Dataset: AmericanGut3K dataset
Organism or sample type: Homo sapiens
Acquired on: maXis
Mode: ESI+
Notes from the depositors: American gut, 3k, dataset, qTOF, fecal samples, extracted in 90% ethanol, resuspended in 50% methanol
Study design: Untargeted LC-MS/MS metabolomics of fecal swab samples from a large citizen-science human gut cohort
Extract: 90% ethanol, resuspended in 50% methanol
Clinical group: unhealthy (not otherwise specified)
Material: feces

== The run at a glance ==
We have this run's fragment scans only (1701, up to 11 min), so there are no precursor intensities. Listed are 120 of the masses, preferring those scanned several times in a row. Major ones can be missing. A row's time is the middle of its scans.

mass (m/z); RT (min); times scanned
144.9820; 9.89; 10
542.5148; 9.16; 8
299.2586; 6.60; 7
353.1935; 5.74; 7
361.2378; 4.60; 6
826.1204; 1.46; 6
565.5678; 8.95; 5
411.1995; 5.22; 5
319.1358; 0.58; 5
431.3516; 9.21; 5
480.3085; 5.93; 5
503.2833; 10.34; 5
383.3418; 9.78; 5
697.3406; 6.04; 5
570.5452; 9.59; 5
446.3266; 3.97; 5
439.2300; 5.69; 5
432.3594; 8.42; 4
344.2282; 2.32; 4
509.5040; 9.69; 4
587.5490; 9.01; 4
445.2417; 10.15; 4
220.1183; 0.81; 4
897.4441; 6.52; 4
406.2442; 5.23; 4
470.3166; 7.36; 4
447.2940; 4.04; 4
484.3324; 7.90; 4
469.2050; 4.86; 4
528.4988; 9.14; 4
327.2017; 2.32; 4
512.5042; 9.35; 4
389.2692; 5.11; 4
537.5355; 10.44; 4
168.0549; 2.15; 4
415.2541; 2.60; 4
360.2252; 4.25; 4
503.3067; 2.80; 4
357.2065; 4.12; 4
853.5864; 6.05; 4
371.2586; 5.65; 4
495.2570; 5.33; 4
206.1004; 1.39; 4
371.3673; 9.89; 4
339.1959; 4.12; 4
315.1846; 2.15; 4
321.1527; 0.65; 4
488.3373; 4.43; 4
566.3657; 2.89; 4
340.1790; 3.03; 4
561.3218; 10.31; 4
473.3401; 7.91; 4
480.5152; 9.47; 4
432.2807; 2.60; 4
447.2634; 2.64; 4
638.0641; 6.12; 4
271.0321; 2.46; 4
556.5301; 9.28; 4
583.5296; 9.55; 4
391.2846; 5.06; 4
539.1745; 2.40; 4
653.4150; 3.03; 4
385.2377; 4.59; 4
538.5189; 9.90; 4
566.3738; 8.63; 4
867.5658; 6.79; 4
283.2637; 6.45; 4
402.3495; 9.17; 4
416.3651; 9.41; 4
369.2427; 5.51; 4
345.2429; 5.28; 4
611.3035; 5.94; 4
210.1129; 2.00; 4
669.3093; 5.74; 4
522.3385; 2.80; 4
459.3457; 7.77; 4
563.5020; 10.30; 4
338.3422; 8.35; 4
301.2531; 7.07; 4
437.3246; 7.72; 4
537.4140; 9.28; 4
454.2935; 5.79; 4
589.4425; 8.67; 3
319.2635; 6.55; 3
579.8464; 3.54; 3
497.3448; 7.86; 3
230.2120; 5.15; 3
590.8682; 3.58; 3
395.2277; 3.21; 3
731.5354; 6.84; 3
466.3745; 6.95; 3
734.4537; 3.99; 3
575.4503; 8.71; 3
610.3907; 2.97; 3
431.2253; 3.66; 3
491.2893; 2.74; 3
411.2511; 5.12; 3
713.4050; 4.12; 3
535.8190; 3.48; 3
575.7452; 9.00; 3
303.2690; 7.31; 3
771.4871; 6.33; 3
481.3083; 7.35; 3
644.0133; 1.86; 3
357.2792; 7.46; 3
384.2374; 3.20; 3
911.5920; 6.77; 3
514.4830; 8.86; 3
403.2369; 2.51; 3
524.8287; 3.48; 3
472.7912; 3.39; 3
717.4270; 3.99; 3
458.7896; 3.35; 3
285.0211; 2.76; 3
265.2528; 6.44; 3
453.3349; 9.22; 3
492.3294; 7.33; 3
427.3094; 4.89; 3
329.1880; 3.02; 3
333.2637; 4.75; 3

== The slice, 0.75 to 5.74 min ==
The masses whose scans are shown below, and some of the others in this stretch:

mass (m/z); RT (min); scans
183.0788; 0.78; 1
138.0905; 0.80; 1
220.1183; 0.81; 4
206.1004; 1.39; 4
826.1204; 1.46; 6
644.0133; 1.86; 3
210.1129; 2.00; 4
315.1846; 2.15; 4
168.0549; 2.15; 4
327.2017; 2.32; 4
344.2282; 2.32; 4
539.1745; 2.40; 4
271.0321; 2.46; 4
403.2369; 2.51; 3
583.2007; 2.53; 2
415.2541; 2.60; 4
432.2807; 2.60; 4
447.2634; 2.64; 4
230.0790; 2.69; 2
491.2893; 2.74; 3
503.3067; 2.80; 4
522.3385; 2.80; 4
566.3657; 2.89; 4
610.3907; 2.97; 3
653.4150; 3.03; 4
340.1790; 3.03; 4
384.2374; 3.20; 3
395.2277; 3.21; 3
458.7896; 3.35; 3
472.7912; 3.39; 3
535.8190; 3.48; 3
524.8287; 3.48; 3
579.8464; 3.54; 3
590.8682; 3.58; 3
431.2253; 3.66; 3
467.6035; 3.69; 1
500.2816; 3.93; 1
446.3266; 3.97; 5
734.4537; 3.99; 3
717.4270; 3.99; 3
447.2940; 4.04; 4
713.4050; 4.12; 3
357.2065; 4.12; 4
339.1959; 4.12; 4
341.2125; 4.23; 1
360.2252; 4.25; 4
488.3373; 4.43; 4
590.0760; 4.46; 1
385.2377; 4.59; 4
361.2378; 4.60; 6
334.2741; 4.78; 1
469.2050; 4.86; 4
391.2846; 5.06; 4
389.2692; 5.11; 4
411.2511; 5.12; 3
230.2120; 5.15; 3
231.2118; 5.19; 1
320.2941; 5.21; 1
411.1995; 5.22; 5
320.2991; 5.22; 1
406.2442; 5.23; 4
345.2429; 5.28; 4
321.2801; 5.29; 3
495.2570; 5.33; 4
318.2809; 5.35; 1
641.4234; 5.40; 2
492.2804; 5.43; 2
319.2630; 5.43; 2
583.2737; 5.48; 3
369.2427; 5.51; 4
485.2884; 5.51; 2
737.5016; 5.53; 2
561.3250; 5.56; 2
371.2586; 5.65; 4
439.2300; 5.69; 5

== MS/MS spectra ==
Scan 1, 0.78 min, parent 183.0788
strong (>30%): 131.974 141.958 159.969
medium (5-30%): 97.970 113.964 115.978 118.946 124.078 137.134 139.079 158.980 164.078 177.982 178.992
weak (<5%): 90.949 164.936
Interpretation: Likely inorganic or metal-containing ion. (p = 0.80)

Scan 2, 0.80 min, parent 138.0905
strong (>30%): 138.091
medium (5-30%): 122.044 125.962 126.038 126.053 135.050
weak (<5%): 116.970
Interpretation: Ion formula probably C8H12NO+. A better scan would help confirm this.

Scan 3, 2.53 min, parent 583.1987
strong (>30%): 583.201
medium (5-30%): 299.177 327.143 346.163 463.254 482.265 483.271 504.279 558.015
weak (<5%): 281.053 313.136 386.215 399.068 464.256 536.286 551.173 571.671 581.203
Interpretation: Losses from the precursor: CH4O to 551.173.

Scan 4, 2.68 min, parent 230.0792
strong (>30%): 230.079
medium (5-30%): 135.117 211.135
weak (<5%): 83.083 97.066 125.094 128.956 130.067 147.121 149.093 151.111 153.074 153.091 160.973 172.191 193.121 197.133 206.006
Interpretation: The ion is C11H13NNaO3+. Another ion of the same compound would help confirm this.

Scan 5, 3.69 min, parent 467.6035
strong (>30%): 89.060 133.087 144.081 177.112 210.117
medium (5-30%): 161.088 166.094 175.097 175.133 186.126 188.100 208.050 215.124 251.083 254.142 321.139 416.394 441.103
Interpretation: By mass alone: 144.081 C10H10N+, 89.060 C4H9O2+.

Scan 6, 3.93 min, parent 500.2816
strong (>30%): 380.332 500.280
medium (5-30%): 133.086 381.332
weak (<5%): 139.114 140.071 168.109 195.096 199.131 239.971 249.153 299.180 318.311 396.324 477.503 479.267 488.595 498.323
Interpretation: Ion formula probably C27H43NNaO4S+. Another ion of the same compound would help confirm this.

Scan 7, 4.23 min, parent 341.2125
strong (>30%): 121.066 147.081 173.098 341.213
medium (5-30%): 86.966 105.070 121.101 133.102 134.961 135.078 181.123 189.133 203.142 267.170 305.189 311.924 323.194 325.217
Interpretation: The ion is C22H29O3+. A better scan would help confirm this.

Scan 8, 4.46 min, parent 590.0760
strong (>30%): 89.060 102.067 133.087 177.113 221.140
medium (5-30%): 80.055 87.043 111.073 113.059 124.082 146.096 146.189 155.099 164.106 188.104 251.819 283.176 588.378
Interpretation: By mass alone: 146.096 C10H12N+, 89.060 C4H9O2+, 87.043 C4H7O2+.

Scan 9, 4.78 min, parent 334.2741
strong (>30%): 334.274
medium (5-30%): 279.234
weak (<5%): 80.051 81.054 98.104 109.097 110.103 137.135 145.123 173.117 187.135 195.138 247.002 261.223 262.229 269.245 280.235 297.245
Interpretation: Ion formula probably C21H36NO2+. A better scan would help confirm this.

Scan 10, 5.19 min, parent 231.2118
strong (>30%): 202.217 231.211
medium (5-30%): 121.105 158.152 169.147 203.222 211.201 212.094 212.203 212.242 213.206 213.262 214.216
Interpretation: Ion formula probably C17H27+. A better scan would help confirm this.

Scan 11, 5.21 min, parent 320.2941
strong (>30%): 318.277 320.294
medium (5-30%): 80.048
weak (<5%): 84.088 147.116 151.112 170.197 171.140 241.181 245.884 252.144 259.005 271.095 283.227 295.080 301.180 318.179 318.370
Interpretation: Formula candidates: C21H38NO+, score 0.16.

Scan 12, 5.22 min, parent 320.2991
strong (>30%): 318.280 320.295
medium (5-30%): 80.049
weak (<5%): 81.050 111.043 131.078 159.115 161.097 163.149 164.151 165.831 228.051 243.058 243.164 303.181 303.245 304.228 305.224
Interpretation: By mass alone: 80.049 C5H6N+.

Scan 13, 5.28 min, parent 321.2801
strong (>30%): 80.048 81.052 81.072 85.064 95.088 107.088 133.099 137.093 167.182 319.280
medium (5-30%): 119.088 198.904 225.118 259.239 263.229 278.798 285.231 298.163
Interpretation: The ion is C21H37O2+. A better scan would help confirm this.

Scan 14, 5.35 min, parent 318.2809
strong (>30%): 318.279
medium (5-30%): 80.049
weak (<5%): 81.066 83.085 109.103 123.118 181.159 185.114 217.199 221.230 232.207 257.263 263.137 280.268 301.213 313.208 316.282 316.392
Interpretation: By mass alone: 83.085 C6H11+, 80.049 C5H6N+.

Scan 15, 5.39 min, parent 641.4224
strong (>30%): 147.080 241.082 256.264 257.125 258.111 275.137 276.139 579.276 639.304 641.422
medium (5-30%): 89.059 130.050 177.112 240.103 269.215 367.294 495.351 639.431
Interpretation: By mass alone: 130.050 C5H8NO3+, 89.059 C4H9O2+.

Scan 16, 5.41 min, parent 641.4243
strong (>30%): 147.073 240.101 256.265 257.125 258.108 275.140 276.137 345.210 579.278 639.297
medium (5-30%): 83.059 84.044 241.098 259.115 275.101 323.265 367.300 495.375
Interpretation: By mass alone: 84.044 C4H6NO+.

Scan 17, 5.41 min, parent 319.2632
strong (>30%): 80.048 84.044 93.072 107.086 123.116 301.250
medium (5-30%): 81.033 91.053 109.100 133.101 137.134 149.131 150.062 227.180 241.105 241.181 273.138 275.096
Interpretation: The ion is C21H35O2+.

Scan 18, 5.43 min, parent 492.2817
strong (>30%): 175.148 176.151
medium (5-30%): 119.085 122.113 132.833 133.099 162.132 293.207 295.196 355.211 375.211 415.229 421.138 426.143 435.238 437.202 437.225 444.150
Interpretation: Likely formula C23H38O10 ([M+NH4]+, ion C23H42NO10+). A better scan would help confirm this. (p = 0.86).
Peaks: 355.211 C19H31O6+; 175.148 C13H19+; 119.085 C9H11+

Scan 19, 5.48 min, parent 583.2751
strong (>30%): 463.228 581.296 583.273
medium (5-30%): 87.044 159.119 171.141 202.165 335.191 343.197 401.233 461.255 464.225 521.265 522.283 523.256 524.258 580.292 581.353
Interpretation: Ion formula probably C27H44NaO12+. A better scan would help confirm this.

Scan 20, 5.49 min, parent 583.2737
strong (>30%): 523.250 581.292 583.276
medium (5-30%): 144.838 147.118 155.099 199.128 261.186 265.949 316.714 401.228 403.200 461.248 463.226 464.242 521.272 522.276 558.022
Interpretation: Ion formula probably C27H44NaO12+. A better scan would help confirm this.

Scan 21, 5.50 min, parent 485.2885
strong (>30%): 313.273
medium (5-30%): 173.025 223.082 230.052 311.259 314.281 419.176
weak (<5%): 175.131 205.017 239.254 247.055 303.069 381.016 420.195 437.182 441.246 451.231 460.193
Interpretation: Probably LPG 16:0, C22H45O9P, as [M+H]+. (p = 0.75).
Peaks: 313.273 C19H37O3+; 311.259 C19H35O3+

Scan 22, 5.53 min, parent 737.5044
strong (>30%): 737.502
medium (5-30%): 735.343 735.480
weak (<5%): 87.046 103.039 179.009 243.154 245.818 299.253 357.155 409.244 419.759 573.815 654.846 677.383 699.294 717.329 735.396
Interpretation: Ion formula probably C36H74NaO13+. Another ion of the same compound would help confirm this.

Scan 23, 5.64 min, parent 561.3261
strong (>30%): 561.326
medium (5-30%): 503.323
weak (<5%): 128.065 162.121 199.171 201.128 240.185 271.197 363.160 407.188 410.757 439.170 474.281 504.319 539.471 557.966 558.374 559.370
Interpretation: The ion is C26H50NaO11+. A better scan would help confirm this.

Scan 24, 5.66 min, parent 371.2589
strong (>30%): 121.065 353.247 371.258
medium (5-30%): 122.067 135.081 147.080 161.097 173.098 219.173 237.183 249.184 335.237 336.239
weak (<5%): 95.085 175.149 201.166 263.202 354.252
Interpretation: Tentatively 3-Oxochola-1,4-dien-24-oic Acid, CC(CCC(=O)O)C1CCC2C3CCC4=CC(=O)C=CC4(C)C3CCC12C (C24H34O3, [M+H]+). (p = 0.63). Class: Steroids and steroid derivatives.
Peaks: 371.258 precursor; 353.247 C24H33O2+ (loss of H2O); 335.237 C24H31O+ (loss of 2 H2O); 249.184 C16H25O2+; 161.097 C11H13O+; 147.080 C10H11O+; 135.081 C9H11O+; 121.065 C8H9O+
Possible structures for C24H34O3 [M+H]+ (probability): 3-Oxochola-1,4-dien-24-oic Acid, CC(CCC(=O)O)C1CCC2C3CCC4=CC(=O)C=CC4(C)C3CCC12C 0.63; none of these 0.37

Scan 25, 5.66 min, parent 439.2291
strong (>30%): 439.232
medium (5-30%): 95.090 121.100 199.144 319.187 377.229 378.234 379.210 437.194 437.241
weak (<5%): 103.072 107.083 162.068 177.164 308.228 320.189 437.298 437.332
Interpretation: Ion formula probably C21H36NaO8+. A better scan would help confirm this.

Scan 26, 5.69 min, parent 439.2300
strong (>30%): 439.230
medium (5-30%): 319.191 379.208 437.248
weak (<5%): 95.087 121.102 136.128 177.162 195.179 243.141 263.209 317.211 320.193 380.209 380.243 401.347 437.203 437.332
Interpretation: Ion formula probably C21H36NaO8+.

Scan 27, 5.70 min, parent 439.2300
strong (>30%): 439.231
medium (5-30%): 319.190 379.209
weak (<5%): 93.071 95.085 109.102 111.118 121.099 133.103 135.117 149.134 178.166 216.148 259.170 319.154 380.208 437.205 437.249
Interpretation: Ion formula probably C21H36NaO8+. (p = 0.68).
Peaks: 439.231 precursor; 379.209 C19H32NaO6+ (loss of C2H4O2); 319.190 C19H27O4+; 319.154 C18H23O5+; 135.117 C10H15+; 109.102 C8H13+; 95.085 C7H11+; 93.071 C7H9+

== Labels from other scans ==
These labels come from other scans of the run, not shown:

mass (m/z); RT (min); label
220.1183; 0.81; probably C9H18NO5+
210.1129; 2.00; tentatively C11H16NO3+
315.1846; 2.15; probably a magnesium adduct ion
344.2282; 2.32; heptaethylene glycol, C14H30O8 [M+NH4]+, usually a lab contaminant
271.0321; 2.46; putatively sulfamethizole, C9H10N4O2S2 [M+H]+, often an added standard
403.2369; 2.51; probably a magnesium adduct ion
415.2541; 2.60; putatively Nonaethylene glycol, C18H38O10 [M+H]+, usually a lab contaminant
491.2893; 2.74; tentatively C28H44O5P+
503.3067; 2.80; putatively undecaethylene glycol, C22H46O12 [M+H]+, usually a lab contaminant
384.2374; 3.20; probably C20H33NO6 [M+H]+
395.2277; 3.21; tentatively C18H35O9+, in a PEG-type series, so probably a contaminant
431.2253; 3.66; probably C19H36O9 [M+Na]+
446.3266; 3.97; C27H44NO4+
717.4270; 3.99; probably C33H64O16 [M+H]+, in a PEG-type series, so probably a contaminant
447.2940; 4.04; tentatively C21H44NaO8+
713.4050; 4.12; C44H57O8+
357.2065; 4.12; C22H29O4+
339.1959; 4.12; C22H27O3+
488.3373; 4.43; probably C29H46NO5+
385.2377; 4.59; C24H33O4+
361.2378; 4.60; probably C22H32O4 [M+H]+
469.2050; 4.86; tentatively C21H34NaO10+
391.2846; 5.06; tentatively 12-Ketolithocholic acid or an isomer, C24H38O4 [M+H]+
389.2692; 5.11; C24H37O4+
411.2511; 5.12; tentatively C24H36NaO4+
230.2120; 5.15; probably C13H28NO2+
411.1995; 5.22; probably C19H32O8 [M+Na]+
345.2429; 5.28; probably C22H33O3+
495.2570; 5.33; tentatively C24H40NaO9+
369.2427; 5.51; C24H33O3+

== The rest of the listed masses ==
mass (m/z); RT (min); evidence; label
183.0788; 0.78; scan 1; probably an inorganic or metal-containing ion
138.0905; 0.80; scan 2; tentatively C8H12NO+
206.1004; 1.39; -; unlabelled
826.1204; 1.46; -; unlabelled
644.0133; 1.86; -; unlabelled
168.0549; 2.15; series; likely an ethoxylated polymer, one of a series 44.026 Da apart in neutral mass
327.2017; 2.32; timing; probably [M+H]+ of the molecule that gives 344.2282 (heptaethylene glycol), usually a lab contaminant
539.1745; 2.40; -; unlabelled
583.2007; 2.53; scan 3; unlabelled
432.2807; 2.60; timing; probably [M+NH4]+ of the molecule that gives 415.2541 (putatively Nonaethylene glycol), usually a lab contaminant
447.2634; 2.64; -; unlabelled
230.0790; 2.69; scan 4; probably C11H13NNaO3+
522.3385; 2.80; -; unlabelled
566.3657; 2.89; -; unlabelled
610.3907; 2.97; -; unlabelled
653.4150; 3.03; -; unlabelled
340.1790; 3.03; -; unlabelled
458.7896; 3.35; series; likely an ethoxylated polymer, one of a series 44.026 Da apart in neutral mass
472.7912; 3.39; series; likely an ethoxylated polymer, one of a series 44.026 Da apart in neutral mass
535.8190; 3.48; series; likely an ethoxylated polymer, one of a series 44.026 Da apart in neutral mass
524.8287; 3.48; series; likely an ethoxylated polymer, one of a series 44.026 Da apart in neutral mass
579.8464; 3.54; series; likely an ethoxylated polymer, one of a series 44.026 Da apart in neutral mass
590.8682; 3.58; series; likely an ethoxylated polymer, one of a series 44.026 Da apart in neutral mass
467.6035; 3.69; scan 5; unlabelled
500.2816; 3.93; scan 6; tentatively C27H43NNaO4S+
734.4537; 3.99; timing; probably [M+NH4]+ of the molecule that gives 717.4270 (C33H64O16), in a PEG-type series, so probably a contaminant
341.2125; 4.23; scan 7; probably C22H29O3+
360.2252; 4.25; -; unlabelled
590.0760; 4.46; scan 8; unlabelled
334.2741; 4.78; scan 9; tentatively C21H36NO2+
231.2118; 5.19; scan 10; tentatively C17H27+
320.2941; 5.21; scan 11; unlabelled
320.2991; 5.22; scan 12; unlabelled
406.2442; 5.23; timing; probably [M+NH4]+ of the molecule that gives 411.1995 (C19H32O8)
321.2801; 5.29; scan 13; probably C21H37O2+
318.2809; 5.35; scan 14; unlabelled
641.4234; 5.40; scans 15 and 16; unlabelled
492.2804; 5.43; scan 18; probably C23H38O10 [M+NH4]+
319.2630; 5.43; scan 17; probably C21H35O2+
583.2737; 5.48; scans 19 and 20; tentatively C27H44NaO12+
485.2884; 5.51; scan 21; likely LPG 16:0, C22H45O9P [M+H]+
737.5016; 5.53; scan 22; tentatively C36H74NaO13+
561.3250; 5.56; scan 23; probably C26H50NaO11+
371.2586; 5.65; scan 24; tentatively 3-Oxochola-1,4-dien-24-oic Acid, C24H34O3 [M+H]+
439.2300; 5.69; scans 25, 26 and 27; tentatively C21H36NaO8+

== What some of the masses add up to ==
- At 2.32 min, 2 masses probably come from one molecule, heptaethylene glycol (C14H30O8), usually a lab contaminant: 344.2282 [M+NH4]+ and 327.2017 [M+H]+.
- At 2.60 min, 2 masses probably come from one molecule, putatively Nonaethylene glycol (C18H38O10), usually a lab contaminant: 415.2541 [M+H]+ and 432.2807 [M+NH4]+.
- At 3.99 min, 2 masses probably come from one molecule, C33H64O16, in a PEG-type series, so probably a contaminant: 717.4270 [M+H]+ and 734.4537 [M+NH4]+.
- At 5.22 min, 2 masses probably come from one molecule, C19H32O8: 411.1995 [M+Na]+ and 406.2442 [M+NH4]+.